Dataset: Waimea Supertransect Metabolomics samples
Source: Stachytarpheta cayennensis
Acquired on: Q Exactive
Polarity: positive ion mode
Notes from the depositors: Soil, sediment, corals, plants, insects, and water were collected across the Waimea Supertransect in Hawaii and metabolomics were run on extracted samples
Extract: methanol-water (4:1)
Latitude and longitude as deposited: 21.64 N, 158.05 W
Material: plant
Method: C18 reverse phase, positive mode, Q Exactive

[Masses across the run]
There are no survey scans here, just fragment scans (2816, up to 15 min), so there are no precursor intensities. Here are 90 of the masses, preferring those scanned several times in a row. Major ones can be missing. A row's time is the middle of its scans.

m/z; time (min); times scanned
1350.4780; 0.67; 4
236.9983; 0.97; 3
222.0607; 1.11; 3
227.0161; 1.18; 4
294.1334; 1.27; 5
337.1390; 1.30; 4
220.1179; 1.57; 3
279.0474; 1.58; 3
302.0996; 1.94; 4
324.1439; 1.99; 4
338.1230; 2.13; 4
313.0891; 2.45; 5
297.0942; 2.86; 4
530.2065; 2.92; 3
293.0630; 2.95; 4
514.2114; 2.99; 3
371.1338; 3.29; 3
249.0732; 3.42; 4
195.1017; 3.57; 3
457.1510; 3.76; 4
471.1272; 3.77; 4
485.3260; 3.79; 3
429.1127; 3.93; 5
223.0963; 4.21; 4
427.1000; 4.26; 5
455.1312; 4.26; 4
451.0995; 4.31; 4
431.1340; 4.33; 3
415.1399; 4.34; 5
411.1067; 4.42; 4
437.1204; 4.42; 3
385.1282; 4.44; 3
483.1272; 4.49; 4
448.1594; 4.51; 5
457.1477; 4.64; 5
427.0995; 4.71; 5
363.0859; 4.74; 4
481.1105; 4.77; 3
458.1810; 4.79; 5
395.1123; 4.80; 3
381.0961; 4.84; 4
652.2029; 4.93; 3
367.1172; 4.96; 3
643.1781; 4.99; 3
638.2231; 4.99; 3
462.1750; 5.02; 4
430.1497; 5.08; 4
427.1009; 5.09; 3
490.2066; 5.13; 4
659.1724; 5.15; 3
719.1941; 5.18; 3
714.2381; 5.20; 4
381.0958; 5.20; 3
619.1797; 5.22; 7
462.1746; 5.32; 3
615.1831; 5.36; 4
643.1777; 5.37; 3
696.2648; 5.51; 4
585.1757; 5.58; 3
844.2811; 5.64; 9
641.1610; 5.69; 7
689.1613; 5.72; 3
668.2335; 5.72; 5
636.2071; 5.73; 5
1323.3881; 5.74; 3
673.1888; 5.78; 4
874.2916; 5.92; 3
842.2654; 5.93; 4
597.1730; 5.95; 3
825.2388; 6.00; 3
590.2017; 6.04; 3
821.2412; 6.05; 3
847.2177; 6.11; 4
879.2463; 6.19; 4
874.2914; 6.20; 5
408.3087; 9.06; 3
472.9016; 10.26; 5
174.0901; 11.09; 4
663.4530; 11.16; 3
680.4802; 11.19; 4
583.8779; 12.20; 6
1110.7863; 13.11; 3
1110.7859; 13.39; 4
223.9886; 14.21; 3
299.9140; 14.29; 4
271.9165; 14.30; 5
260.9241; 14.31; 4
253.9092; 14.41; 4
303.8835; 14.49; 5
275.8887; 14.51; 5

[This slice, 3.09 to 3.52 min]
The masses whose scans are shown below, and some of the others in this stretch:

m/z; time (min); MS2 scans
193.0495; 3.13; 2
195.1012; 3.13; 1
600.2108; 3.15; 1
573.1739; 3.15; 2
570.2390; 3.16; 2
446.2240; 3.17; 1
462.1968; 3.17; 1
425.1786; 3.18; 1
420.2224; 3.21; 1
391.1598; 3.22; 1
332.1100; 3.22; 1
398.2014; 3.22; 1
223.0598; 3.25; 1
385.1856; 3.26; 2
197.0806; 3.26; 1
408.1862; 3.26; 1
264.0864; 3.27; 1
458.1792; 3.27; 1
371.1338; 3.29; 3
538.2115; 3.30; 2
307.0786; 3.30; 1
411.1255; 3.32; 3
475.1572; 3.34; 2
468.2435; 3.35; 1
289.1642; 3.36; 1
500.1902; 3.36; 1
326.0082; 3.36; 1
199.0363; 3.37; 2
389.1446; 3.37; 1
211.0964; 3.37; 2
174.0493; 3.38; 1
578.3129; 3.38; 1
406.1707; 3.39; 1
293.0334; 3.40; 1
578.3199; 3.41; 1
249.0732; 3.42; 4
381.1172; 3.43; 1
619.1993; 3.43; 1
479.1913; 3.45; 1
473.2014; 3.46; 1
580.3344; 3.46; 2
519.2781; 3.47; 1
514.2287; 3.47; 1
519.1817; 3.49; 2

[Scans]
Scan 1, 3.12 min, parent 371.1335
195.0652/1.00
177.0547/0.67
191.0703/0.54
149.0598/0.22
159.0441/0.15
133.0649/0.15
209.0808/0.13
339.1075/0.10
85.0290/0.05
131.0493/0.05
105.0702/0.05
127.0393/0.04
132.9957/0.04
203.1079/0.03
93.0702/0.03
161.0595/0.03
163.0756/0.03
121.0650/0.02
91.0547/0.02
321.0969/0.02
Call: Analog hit: Dehydrologanin | COC(=O)C1=COC(OC2OC(CO)C(O)C(O)C2O)C2C(C)C(=O)CC12 | [M+H]+ | delta -18.0106 | -H2O. 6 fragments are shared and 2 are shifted. Ion formula C17H23O9+. Treat the relationship as a lead only.
Fragment ions:
  339.1075: C16H19O8+ (CH4O lost)
  321.0969: C16H17O7+
  209.0808: C11H13O4+ (C6H10O5 lost)
  195.0652: C10H11O4+ (C7H12O5 lost)
  191.0703: C11H11O3+ (C6H12O6 lost)
  177.0547: C10H9O3+ (C7H14O6 lost)
  163.0756: C10H11O2+
  159.0441: C10H7O2+
  149.0598: C9H9O2+
  133.0649: C9H9O+
  131.0493: C9H7O+
  121.0650: C8H9O+
  91.0547: C7H7+

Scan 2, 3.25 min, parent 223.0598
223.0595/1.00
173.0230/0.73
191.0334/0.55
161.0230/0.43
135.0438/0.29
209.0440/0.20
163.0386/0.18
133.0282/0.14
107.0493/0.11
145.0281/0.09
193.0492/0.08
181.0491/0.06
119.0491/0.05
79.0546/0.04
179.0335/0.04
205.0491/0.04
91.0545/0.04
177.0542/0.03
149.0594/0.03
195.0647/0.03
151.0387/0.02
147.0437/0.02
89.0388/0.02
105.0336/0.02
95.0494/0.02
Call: Composition C11H11O5+; not identified further.
Fragment ions:
  223.0595: C11H11O5+ (precursor)
  205.0491: C11H9O4+ (H2O lost)
  193.0492: C10H9O4+ (CH2O lost)
  191.0334: C10H7O4+ (CH4O lost)
  181.0491: C9H9O4+ (C2H2O lost)
  179.0335: C9H7O4+ (C2H4O lost)
  177.0542: C10H9O3+ (CH2O2 lost)
  163.0386: C9H7O3+ (C2H4O2 lost)
  161.0230: C9H5O3+ (C2H6O2 lost)
  145.0281: C9H5O2+ (C2H6O3 lost)
  135.0438: C8H7O2+ (C3H4O3 lost)
  133.0282: C8H5O2+ (C3H6O3 lost)
  119.0491: C8H7O+ (C3H4O4 lost)
  107.0493: C7H7O+ (C4H4O4 lost)
  91.0545: C7H7+ (C4H4O5 lost)
  79.0546: C6H7+ (C5H4O5 lost)

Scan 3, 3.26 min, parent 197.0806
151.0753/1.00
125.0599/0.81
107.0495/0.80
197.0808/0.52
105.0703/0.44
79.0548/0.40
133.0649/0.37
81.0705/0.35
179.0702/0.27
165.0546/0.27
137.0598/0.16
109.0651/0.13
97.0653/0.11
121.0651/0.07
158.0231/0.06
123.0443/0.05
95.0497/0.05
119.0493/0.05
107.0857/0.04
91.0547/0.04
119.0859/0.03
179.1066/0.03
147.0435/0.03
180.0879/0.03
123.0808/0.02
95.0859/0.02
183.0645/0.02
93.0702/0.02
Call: Likely formula C10H12O4 ([M+H]+, ion C10H13O4+).
Fragment ions:
  197.0808: C10H13O4+ (precursor)
  179.0702: C10H11O3+ (H2O lost)
  165.0546: C9H9O3+ (CH4O lost)
  151.0753: C9H11O2+ (CH2O2 lost)
  137.0598: C8H9O2+ (C2H4O2 lost)
  133.0649: C9H9O+ (CH2O2 + H2O lost)
  125.0599: C7H9O2+ (C3H4O2 lost)
  123.0443: C7H7O2+ (C3H6O2 lost)
  121.0651: C8H9O+ (C2H4O3 lost)
  119.0493: C8H7O+ (C2H6O3 lost)
  109.0651: C7H9O+ (C3H4O3 lost)
  107.0857: C8H11+ (C2H2O4 lost)
  107.0495: C7H7O+ (C3H6O3 lost)
  105.0703: C8H9+ (C2H4O4 lost)
  97.0653: C6H9O+ (C4H4O3 lost)
  95.0497: C6H7O+ (C4H6O3 lost)
  91.0547: C7H7+ (C3H6O4 lost)
  81.0705: C6H9+ (C4H4O4 lost)
  79.0548: C6H7+ (C4H6O4 lost)

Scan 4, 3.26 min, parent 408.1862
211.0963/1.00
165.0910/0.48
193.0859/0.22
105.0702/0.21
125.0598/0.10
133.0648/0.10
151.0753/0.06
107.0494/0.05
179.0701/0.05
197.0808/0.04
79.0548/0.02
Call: Likely formula C17H26O10 ([M+NH4]+, ion C17H30NO10+). Class: Prenol lipids.
Ranked candidates for C17H26O10 [M+NH4]+:
  Mussaenoside, COC(=O)C1=COC(OC2OC(CO)C(O)C(O)C2O)C2C1CCC2(C)O, p=0.13
  COC(=O)C1COC(OC2OC(CO)C(O)C(O)C2O)C2C(CO)=CCC12, p=0.09
  none of these, p=0.78
Fragment ions:
  211.0963: C11H15O4+ (C6H15NO6 lost)
  193.0859: C11H13O3+
  179.0701: C10H11O3+
  165.0910: C10H13O2+
  151.0753: C9H11O2+
  133.0648: C9H9O+
  125.0598: C7H9O2+
  107.0494: C7H7O+
  105.0702: C8H9+

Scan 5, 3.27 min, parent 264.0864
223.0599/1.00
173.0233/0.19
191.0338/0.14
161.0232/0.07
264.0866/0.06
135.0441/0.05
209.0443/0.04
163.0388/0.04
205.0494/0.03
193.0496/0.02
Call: Composition C13H14NO5+; not identified further. This ion alone may not settle the call.
Fragment ions:
  264.0866: C13H14NO5+ (precursor)
  223.0599: C11H11O5+ (C2H3N lost)
  209.0443: C10H9O5+ (C3H5N lost)
  191.0338: C10H7O4+ (C3H7NO lost)
  163.0388: C9H7O3+ (C4H7NO2 lost)
  161.0232: C9H5O3+ (C4H9NO2 lost)
  135.0441: C8H7O2+ (C5H7NO3 lost)

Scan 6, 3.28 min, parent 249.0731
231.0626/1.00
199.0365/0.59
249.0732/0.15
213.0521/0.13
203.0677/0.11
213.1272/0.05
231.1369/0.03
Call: Tentatively Genipin, COC(=O)C1=COC(O)C2C(CO)=CCC12 (C11H14O5, [M+Na]+). Class: Prenol lipids.
Ranked candidates for C11H14O5 [M+Na]+:
  Genipin, COC(=O)C1=COC(O)C2C(CO)=CCC12, p=0.58
  COC(=O)C1=C2CCC(C)=C2C(O)OC1O, p=0.07
  none of these, p=0.35
Fragment ions:
  249.0732: C11H14NaO5+ (precursor)
  231.0626: C11H12NaO4+ (H2O lost)
  203.0677: C10H12NaO3+ (CH2O2 lost)

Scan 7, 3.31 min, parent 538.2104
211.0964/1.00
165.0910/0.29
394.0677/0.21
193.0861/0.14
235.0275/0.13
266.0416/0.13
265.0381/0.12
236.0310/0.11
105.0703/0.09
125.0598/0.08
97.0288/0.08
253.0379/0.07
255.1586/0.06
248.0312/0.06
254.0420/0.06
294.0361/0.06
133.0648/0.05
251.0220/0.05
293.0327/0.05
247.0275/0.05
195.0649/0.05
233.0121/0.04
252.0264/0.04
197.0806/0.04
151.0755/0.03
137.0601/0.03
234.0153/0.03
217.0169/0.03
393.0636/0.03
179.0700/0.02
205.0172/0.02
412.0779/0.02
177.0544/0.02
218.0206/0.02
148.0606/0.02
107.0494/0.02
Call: Likely formula C22H32O14 ([M+NH4]+, ion C22H36NO14+).
Fragment ions:
  211.0964: C11H15O4+
  195.0649: C10H11O4+
  193.0861: C11H13O3+
  165.0910: C10H13O2+
  133.0648: C9H9O+
  125.0598: C7H9O2+
  105.0703: C8H9+
  97.0288: C5H5O2+

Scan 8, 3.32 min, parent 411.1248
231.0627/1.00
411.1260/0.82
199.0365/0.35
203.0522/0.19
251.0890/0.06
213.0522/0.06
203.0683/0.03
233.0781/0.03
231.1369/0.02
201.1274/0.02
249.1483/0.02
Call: Likely formula C17H24O10 ([M+Na]+, ion C17H24NaO10+).
Ranked candidates for C17H24O10 [M+Na]+:
  COC(=O)C1=COC(OC2OC(CO)C(O)C(O)C2O)C2C1=CCC2(C)O, p=0.10
  none of these, p=0.90
Fragment ions:
  411.1260: C17H24NaO10+ (precursor)
  251.0890: C11H16NaO5+ (C6H8O5 lost)
  231.0627: C11H12NaO4+ (C6H12O6 lost)
  213.0522: C11H10NaO3+ (C6H14O7 lost)
  203.0522: C6H12NaO6+
  199.0365: C10H8NaO3+

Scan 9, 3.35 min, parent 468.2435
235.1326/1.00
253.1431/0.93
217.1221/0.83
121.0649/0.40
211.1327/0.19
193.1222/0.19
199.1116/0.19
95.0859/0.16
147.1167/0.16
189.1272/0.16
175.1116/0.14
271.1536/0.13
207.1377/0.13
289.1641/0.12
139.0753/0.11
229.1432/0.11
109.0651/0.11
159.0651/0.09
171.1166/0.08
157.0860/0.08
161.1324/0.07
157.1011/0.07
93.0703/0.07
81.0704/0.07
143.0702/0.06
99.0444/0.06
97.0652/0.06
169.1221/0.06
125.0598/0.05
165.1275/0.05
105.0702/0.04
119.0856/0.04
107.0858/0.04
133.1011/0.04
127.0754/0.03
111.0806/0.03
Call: Likely formula C20H34O11 ([M+NH4]+, ion C20H38NO11+).
Fragment ions:
  235.1326: C14H19O3+
  229.1432: C12H21O4+
  217.1221: C14H17O2+
  211.1327: C12H19O3+
  207.1377: C13H19O2+
  199.1116: C14H15O+
  193.1222: C12H17O2+
  189.1272: C13H17O+
  175.1116: C12H15O+
  171.1166: C13H15+
  169.1221: C10H17O2+
  165.1275: C11H17O+
  161.1324: C12H17+
  159.0651: C7H11O4+
  157.1011: C12H13+
  157.0860: C8H13O3+
  147.1167: C11H15+
  143.0702: C7H11O3+
  139.0753: C8H11O2+
  125.0598: C7H9O2+
  121.0649: C8H9O+
  119.0856: C9H11+
  109.0651: C7H9O+
  107.0858: C8H11+
  105.0702: C8H9+
  99.0444: C5H7O2+
  97.0652: C6H9O+
  95.0859: C7H11+
  93.0703: C7H9+
  81.0704: C6H9+

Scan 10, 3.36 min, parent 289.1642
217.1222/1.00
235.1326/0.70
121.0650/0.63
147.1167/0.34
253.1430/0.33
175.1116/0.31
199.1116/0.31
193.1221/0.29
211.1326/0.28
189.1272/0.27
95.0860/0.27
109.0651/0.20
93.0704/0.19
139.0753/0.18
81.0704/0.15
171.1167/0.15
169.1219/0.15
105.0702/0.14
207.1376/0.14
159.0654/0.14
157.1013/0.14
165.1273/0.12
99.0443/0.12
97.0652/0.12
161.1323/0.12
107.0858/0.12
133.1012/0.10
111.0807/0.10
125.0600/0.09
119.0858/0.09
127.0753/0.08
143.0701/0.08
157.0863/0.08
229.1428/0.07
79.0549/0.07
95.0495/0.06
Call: Likely formula C14H24O6 ([M+H]+, ion C14H25O6+).
Ranked candidates for C14H24O6 [M+H]+:
  3,10-dihydroxy-4,9-dimethyldodec-6-enedioic acid, CC(CC=CCC(C)C(O)CC(=O)O)C(O)CC(=O)O, p=0.30
  none of these, p=0.70
Fragment ions:
  235.1326: C14H19O3+ (3 H2O lost)
  217.1222: C14H17O2+
  211.1326: C12H19O3+ (C2H6O3 lost)
  207.1376: C13H19O2+
  199.1116: C14H15O+
  193.1221: C12H17O2+
  189.1272: C13H17O+
  175.1116: C12H15O+
  171.1167: C13H15+
  169.1219: C10H17O2+ (C4H8O4 lost)
  165.1273: C11H17O+ (C3H8O5 lost)
  161.1323: C12H17+
  159.0654: C7H11O4+ (C7H14O2 lost)
  157.1013: C12H13+
  157.0863: C8H13O3+ (C6H12O3 lost)
  147.1167: C11H15+
  143.0701: C7H11O3+ (C7H14O3 lost)
  139.0753: C8H11O2+ (C6H14O4 lost)
  133.1012: C10H13+
  127.0753: C7H11O2+ (C7H14O4 lost)
  125.0600: C7H9O2+ (C7H16O4 lost)
  121.0650: C8H9O+
  119.0858: C9H11+
  111.0807: C7H11O+ (C7H14O5 lost)
  109.0651: C7H9O+ (C7H16O5 lost)
  107.0858: C8H11+ (C6H14O6 lost)
  105.0702: C8H9+
  99.0443: C5H7O2+ (C9H18O4 lost)
  97.0652: C6H9O+ (C8H16O5 lost)
  95.0860: C7H11+ (C7H14O6 lost)
  95.0495: C6H7O+ (C8H18O5 lost)
  93.0704: C7H9+ (C7H16O6 lost)
  81.0704: C6H9+
  79.0549: C6H7+

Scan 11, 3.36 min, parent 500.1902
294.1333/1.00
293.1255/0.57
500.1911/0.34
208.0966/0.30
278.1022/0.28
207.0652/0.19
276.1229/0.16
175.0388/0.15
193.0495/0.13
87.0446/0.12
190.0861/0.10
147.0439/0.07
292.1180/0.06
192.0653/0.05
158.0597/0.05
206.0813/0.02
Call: By mass alone: 87.0446 C4H7O2+. No confident formula. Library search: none.

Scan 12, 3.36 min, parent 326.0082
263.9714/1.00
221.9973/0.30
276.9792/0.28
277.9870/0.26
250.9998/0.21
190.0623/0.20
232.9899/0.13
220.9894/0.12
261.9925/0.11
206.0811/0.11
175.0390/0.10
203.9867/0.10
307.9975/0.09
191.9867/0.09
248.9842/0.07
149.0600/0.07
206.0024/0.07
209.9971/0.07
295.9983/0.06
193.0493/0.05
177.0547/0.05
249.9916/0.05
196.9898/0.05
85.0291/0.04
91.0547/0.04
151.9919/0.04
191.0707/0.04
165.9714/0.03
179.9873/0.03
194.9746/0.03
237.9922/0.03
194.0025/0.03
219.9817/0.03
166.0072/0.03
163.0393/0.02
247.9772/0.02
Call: Likely metal adduct ion.

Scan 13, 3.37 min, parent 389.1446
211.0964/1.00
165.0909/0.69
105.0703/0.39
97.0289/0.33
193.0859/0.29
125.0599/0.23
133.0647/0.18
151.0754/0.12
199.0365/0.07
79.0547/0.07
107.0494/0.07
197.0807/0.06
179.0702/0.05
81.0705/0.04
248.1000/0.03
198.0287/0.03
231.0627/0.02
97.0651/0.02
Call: Comes out with scan 8, and together they fit one molecule, C17H24O10, as [M+Na]+ there and [M+H]+ here. The ion is then C17H25O10+.
Fragment ions:
  211.0964: C11H15O4+ (C6H10O6 lost)
  197.0807: C10H13O4+ (C7H12O6 lost)
  193.0859: C11H13O3+ (C6H12O7 lost)
  179.0702: C10H11O3+
  165.0909: C10H13O2+
  151.0754: C9H11O2+
  133.0647: C9H9O+
  125.0599: C7H9O2+
  107.0494: C7H7O+
  105.0703: C8H9+
  97.0289: C5H5O2+
  79.0547: C6H7+

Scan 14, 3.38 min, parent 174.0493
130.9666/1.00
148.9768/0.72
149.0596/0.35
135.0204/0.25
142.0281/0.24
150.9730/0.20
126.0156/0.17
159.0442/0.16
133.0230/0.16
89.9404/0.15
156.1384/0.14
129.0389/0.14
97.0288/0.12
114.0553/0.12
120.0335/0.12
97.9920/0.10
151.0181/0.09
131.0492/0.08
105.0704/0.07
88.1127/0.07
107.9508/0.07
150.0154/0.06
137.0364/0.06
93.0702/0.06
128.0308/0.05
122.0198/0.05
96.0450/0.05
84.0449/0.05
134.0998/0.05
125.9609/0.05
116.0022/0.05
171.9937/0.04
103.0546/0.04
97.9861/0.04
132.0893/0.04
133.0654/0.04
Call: No confident formula. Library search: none.

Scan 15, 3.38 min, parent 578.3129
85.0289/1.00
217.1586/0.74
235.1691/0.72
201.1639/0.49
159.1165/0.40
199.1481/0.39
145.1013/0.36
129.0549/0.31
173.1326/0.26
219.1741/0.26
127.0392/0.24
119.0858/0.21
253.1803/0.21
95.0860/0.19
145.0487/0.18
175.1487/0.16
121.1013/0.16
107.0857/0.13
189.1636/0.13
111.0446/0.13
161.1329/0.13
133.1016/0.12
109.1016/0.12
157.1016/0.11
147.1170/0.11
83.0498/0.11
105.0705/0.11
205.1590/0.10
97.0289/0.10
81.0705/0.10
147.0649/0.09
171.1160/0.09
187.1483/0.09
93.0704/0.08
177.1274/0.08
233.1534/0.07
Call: By mass alone: 173.1326 C13H17+, 161.1329 C12H17+, 157.1016 C12H13+, 147.1170 C11H15+, 145.1013 C11H13+, 133.1016 C10H13+, 129.0549 C6H9O3+, 127.0392 C6H7O3+, 121.1013 C9H13+, 119.0858 C9H11+, 111.0446 C6H7O2+, 109.1016 C8H13+, 107.0857 C8H11+, 105.0705 C8H9+, 97.0289 C5H5O2+, 95.0860 C7H11+, 93.0704 C7H9+, 85.0289 C4H5O2+, 83.0498 C5H7O+, 81.0705 C6H9+. No confident formula. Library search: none.

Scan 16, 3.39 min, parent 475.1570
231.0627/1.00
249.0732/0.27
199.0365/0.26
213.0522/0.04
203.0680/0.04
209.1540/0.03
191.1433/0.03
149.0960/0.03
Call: Appears at about the same time as scan 6, and the two masses fit one molecule, C11H14O5, as [M+Na]+ there and [2M+Na]+ here. The ion is then C22H28NaO10+.
Fragment ions:
  249.0732: C11H14NaO5+
  231.0627: C11H12NaO4+
  213.0522: C11H10NaO3+
  203.0680: C10H12NaO3+
  199.0365: C10H8NaO3+

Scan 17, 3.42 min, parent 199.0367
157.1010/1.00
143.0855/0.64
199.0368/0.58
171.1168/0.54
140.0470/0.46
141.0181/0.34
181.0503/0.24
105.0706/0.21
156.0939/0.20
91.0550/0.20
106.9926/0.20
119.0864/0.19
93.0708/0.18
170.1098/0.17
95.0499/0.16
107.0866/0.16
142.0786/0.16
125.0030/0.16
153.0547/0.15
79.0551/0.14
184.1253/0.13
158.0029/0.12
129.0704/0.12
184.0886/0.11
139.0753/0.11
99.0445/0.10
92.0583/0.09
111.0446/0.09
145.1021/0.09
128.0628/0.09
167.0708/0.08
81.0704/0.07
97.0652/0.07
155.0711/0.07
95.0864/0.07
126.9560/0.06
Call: Best ion formula, uncertain: C10H8NaO3+. May be an in-source fragment. Much of the strong signal is not assigned to this ion.

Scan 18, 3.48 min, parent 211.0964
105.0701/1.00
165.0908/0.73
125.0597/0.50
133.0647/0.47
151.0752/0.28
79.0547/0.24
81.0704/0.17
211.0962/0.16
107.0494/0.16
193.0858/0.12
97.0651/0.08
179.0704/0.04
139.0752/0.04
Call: Composition C11H15O4+; not identified further.
Ranked candidates for C11H14O4 [M+H]+:
  COC(=O)C1CC=CC2(C)COC(=O)C12, p=0.04
  COC(=O)C1CC=CC2C(C)OC(=O)C12, p=0.03
  COC(=O)C1COC(=O)C2=C(C)CCC21 (in silico), p=0.03
  none of these, p=0.90
Fragment ions:
  211.0962: C11H15O4+ (precursor)
  193.0858: C11H13O3+ (H2O lost)
  179.0704: C10H11O3+ (CH4O lost)
  165.0908: C10H13O2+ (CH2O2 lost)
  151.0752: C9H11O2+ (C2H4O2 lost)
  133.0647: C9H9O+ (C2H6O3 lost)
  125.0597: C7H9O2+ (C4H6O2 lost)
  107.0494: C7H7O+ (C4H8O3 lost)
  105.0701: C8H9+ (C3H6O4 lost)
  97.0651: C6H9O+ (C5H6O3 lost)
  81.0704: C6H9+ (C5H6O4 lost)
  79.0547: C6H7+ (C5H8O4 lost)

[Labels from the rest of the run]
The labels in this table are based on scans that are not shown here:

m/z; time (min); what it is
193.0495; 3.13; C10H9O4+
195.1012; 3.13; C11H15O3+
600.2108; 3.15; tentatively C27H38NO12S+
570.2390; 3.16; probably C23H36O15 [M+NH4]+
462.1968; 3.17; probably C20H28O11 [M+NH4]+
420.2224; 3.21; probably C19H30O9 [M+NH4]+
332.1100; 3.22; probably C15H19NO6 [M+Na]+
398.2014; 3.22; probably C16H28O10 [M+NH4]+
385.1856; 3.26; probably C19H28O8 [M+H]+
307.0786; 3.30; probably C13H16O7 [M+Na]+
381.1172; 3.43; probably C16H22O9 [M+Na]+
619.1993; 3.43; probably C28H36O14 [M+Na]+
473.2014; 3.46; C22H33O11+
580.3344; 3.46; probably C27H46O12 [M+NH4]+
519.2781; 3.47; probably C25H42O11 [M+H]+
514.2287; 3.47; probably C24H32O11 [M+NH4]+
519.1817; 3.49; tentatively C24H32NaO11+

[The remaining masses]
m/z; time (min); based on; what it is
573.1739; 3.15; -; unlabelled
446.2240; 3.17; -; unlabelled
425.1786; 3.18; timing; probably [M+Na]+ of the molecule that gives 420.2224 (C19H30O9)
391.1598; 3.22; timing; probably [M+H]+ of the molecule that gives 408.1862 (C17H26O10)
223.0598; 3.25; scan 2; C11H11O5+
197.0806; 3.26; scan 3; probably C10H12O4 [M+H]+
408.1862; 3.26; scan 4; probably C17H26O10 [M+NH4]+
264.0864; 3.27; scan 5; probably C13H14NO5+
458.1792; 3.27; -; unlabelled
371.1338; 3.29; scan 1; C17H23O9+
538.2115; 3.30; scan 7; probably C22H32O14 [M+NH4]+
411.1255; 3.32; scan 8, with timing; probably [M+Na]+ of the molecule that gives 389.1446 (C17H24O10)
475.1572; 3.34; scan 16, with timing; probably [2M+Na]+ of the molecule that gives 249.0732 (tentatively Genipin)
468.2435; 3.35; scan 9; probably C20H34O11 [M+NH4]+
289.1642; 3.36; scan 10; probably C14H24O6 [M+H]+
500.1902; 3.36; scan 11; unlabelled
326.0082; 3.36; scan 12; probably a metal adduct ion
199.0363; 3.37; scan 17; tentatively C10H8NaO3+ (the spectrum may be mixed)
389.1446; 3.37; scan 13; probably C17H24O10 [M+H]+
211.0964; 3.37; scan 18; C11H15O4+
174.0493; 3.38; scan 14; unlabelled
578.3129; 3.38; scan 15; unlabelled
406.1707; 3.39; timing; probably [M+NH4]+ of the molecule that gives 389.1446 (C17H24O10)
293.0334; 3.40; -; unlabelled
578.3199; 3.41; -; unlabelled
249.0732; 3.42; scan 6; tentatively Genipin, C11H14O5 [M+Na]+
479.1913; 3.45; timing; probably [M+H-H2O]+ of the molecule that gives 514.2287 (C24H32O11)

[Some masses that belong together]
- At 3.21 min, 2 masses probably come from one molecule, C19H30O9: 420.2224 [M+NH4]+ and 425.1786 [M+Na]+.
- At 3.26 min, 2 masses probably come from one molecule, C17H26O10: 408.1862 [M+NH4]+ and 391.1598 [M+H]+.
- At 3.37 min, 3 masses probably come from one molecule, C17H24O10: 389.1446 [M+H]+, 411.1255 [M+Na]+ and 406.1707 [M+NH4]+.
- At 3.42 min, 2 masses probably come from one molecule, tentatively Genipin (C11H14O5): 249.0732 [M+Na]+ and 475.1572 [2M+Na]+.
- At 3.47 min, 2 masses probably come from one molecule, C24H32O11: 514.2287 [M+NH4]+ and 479.1913 [M+H-H2O]+.